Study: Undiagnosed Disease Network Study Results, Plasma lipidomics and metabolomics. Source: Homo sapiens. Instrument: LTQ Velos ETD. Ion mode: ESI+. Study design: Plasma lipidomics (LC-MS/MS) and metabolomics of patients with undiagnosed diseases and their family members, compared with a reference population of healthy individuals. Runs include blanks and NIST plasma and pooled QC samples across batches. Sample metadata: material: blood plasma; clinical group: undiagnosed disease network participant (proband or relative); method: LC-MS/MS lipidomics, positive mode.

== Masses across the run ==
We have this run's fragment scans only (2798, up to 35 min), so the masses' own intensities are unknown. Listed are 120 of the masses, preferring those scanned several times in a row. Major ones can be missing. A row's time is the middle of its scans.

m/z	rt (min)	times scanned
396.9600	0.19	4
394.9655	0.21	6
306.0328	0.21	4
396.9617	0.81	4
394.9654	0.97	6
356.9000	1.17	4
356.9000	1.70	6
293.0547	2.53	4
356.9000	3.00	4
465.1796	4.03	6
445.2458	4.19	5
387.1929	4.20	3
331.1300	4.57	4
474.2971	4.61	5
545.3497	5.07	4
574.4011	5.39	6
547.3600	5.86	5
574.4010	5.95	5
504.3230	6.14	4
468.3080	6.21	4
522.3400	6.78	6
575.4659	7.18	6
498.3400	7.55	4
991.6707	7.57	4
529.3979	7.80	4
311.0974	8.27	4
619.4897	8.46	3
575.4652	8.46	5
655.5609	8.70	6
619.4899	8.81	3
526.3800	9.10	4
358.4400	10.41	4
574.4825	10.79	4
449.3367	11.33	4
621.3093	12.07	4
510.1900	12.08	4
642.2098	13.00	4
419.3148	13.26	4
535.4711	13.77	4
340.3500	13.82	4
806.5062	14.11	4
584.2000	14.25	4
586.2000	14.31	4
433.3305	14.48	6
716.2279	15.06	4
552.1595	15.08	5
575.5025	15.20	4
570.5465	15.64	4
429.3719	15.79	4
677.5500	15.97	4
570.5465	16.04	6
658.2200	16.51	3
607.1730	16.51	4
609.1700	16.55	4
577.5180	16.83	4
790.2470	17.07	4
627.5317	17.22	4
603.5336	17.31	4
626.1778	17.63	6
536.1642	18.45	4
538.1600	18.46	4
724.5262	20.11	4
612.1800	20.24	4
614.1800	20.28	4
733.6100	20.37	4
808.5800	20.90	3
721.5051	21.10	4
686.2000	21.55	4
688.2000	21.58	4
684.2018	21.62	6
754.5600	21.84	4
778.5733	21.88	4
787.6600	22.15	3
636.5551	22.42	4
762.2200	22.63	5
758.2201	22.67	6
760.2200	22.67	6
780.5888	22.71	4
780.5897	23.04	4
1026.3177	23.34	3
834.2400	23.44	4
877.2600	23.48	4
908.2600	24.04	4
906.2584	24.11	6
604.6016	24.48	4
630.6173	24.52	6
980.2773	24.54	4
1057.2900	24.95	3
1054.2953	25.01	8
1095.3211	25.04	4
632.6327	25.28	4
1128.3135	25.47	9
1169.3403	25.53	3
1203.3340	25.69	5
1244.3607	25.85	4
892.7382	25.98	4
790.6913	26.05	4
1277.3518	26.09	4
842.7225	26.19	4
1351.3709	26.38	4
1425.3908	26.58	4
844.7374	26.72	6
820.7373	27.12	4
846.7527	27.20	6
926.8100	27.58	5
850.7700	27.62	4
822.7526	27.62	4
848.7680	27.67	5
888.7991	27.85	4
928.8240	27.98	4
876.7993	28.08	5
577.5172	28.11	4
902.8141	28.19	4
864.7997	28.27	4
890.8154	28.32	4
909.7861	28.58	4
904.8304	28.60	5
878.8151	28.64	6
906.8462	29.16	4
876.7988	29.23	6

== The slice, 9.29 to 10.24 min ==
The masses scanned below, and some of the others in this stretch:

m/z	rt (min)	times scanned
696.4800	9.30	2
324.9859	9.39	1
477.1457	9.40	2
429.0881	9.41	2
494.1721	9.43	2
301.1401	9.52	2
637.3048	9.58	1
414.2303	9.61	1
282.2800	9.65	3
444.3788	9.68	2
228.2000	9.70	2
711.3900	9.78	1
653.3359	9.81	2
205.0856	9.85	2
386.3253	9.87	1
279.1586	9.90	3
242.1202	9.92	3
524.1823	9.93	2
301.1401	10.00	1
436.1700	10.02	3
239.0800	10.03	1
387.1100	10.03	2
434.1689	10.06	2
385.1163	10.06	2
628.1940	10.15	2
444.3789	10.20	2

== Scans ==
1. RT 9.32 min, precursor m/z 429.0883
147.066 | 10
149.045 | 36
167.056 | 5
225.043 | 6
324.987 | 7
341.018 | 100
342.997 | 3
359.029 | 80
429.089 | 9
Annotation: Reads as siloxane background ion.

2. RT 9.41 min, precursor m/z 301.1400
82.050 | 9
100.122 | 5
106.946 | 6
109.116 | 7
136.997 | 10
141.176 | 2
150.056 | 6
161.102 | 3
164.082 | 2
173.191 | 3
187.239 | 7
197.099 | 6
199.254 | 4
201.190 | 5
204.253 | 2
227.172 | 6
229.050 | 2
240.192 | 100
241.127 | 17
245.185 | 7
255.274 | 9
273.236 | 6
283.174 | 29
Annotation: Best ion formula, uncertain: C16H22NaO4+. This scan alone may not settle the call. Much of the strong signal is not assigned to this ion.

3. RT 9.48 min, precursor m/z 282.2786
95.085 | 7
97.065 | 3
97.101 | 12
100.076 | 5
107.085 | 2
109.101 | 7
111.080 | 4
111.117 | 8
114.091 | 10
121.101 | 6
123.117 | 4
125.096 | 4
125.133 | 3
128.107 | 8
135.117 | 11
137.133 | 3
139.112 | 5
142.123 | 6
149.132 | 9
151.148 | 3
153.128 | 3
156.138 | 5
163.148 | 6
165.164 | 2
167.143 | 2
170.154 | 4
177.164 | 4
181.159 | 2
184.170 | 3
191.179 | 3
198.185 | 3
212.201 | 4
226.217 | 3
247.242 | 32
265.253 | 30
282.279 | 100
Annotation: Tentatively the lipid FA 18:1 amide (C18H35NO, [M+H]+).
Peak assignments:
m/z 95.085 C7H11+
m/z 97.065 C6H9O+
m/z 97.101 C7H13+
m/z 100.076 C5H10NO+
m/z 107.085 C8H11+
m/z 109.101 C8H13+
m/z 111.080 C7H11O+
m/z 111.117 C8H15+
m/z 114.091 C6H12NO+
m/z 121.101 C9H13+
m/z 123.117 C9H15+
m/z 125.096 C8H13O+
m/z 125.133 C9H17+
m/z 128.107 C7H14NO+
m/z 135.117 C10H15+
m/z 137.133 C10H17+
m/z 139.112 C9H15O+
m/z 142.123 C8H16NO+
m/z 149.132 C11H17+
m/z 151.148 C11H19+
m/z 153.128 C10H17O+
m/z 156.138 C9H18NO+
m/z 165.164 C12H21+
m/z 167.143 C11H19O+
m/z 170.154 C10H20NO+
m/z 181.159 C12H21O+
m/z 184.170 C11H22NO+ loss of C7H14
m/z 198.185 C12H24NO+ loss of C6H12
m/z 212.201 C13H26NO+ loss of C5H10
m/z 226.217 C14H28NO+ loss of C4H8
m/z 247.242 C18H31+ loss of H2O + NH3
m/z 265.253 C18H33O+ loss of NH3
m/z 282.279 C18H36NO+ precursor

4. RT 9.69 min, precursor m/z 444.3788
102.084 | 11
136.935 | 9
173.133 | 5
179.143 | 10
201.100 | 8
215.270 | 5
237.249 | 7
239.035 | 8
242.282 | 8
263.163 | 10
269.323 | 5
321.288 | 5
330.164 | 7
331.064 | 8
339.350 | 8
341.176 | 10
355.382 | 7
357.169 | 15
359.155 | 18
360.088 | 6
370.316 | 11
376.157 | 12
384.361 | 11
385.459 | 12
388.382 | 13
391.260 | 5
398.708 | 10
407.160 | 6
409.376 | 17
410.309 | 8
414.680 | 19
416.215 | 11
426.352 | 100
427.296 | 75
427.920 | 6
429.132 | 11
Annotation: Best ion formula, uncertain: C24H50N3O4+. This scan alone may not settle the call. Much of the strong signal is not assigned to this ion.

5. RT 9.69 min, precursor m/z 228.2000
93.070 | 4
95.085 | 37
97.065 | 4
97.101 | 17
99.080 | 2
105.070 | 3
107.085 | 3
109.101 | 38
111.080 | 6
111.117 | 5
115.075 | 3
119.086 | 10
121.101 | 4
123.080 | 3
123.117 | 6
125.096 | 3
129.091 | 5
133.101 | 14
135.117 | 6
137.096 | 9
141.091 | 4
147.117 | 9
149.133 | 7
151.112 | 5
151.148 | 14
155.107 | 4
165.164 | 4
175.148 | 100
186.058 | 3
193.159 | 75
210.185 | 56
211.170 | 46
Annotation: Formula: undetermined. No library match.

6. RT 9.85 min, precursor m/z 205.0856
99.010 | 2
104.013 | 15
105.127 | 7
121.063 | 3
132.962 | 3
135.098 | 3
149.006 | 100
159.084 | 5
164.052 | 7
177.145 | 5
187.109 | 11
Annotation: Best ion formula, uncertain: C12H13O3+. This scan alone may not settle the call. Much of the strong signal is not assigned to this ion.

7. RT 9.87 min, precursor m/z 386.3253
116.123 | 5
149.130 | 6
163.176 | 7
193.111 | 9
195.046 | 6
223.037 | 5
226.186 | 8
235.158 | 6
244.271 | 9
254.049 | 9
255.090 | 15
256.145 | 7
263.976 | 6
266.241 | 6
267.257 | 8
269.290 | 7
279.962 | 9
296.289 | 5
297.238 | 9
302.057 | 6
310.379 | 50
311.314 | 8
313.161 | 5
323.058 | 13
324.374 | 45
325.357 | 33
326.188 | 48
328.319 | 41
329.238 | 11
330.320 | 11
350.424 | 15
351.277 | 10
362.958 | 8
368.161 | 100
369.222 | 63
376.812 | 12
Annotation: Best ion formula, uncertain: C22H44NO4+. Much of the strong signal is not assigned to this ion.

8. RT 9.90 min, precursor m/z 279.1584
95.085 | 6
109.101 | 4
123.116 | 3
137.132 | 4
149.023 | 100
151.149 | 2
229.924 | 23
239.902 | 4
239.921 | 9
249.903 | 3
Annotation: C16H23O4+; most likely C16H22O4 as [M+H]+. No structure assigned.
Peak assignments:
m/z 95.085 C7H11+
m/z 109.101 C8H13+
m/z 137.132 C10H17+
m/z 149.023 C8H5O3+

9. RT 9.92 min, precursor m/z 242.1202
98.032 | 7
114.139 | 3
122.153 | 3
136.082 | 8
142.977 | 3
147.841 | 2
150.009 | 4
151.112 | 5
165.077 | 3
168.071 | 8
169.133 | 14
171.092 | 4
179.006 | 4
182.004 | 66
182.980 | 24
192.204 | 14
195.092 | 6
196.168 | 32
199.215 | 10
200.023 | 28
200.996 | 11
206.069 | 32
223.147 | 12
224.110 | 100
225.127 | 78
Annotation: Best ion formula, uncertain: C12H20NO2S+. Much of the strong signal is not assigned to this ion.

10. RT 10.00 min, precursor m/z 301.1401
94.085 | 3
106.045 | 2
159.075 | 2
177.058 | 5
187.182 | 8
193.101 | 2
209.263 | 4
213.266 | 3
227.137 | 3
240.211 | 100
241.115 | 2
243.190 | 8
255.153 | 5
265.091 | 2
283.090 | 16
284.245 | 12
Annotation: Best ion formula, uncertain: C16H22NaO4+. This scan alone may not settle the call. Much of the strong signal is not assigned to this ion.

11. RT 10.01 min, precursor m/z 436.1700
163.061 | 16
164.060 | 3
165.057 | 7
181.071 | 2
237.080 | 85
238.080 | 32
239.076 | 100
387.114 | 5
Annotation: Ranked ion formulas (unconfirmed): C16H32NNaO9P+, score 0.35. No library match.

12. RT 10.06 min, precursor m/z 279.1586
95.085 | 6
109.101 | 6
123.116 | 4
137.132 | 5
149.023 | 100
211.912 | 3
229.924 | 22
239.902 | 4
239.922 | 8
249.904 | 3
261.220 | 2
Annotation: C16H23O4+; most likely C16H22O4 as [M+H]+. No structure assigned.
Peak assignments:
m/z 95.085 C7H11+
m/z 109.101 C8H13+
m/z 137.132 C10H17+
m/z 149.023 C8H5O3+

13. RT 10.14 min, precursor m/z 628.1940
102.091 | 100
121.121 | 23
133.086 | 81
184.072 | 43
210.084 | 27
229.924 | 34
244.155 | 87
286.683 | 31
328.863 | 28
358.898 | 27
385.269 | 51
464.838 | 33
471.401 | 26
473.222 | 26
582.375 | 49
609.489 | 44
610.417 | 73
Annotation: Reads as siloxane background ion. This scan alone may not settle the call.

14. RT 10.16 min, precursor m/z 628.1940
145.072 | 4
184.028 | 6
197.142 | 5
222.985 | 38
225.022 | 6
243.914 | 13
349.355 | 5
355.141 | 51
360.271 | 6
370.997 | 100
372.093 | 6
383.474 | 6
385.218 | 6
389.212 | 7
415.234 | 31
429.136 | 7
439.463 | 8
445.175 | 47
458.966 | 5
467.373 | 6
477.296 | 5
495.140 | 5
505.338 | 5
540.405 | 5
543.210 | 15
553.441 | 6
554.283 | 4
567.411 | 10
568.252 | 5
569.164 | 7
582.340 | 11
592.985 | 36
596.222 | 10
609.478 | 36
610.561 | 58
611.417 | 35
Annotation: Reads as siloxane background ion. This scan alone may not settle the call.

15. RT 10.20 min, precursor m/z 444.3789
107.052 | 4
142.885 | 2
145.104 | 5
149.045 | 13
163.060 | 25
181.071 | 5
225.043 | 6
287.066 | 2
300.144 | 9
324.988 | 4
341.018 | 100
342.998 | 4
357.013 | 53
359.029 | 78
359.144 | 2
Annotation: Reads as siloxane background ion.

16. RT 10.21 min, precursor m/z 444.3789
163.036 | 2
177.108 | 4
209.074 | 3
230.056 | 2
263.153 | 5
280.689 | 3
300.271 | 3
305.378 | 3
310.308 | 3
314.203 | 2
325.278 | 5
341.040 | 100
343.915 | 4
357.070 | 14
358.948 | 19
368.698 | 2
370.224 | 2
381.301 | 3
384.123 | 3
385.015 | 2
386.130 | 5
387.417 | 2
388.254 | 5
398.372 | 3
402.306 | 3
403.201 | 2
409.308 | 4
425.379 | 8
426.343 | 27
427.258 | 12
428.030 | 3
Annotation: Reads as siloxane background ion. This scan alone may not settle the call.

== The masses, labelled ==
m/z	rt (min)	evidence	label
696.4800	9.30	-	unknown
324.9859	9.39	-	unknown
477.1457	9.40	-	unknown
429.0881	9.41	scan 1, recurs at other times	probably a siloxane background ion (perhaps background, or a peak's tail)
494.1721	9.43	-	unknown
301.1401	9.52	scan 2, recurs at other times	tentatively C16H22NaO4+ (the spectrum may be mixed) (perhaps background, or a peak's tail)
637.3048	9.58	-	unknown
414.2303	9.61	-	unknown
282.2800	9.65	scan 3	tentatively FA 18:1 amide, C18H35NO [M+H]+, usually a lab contaminant
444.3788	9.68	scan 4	tentatively C24H50N3O4+ (the spectrum may be mixed)
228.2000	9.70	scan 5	unknown
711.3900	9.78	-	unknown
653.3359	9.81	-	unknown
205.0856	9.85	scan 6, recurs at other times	tentatively C12H13O3+ (the spectrum may be mixed) (perhaps background, or a peak's tail)
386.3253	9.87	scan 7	tentatively C22H44NO4+ (the spectrum may be mixed)
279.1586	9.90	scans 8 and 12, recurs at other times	probably C16H22O4 [M+H]+ (perhaps background, or a peak's tail)
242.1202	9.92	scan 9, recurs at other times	tentatively C12H20NO2S+ (the spectrum may be mixed) (perhaps background, or a peak's tail)
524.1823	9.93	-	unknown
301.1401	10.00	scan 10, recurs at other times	tentatively C16H22NaO4+ (the spectrum may be mixed) (perhaps background, or a peak's tail)
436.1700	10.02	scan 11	unknown
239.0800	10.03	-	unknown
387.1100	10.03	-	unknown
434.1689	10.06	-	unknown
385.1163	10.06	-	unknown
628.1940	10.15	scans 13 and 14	probably a siloxane background ion
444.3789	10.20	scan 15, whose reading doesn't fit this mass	unknown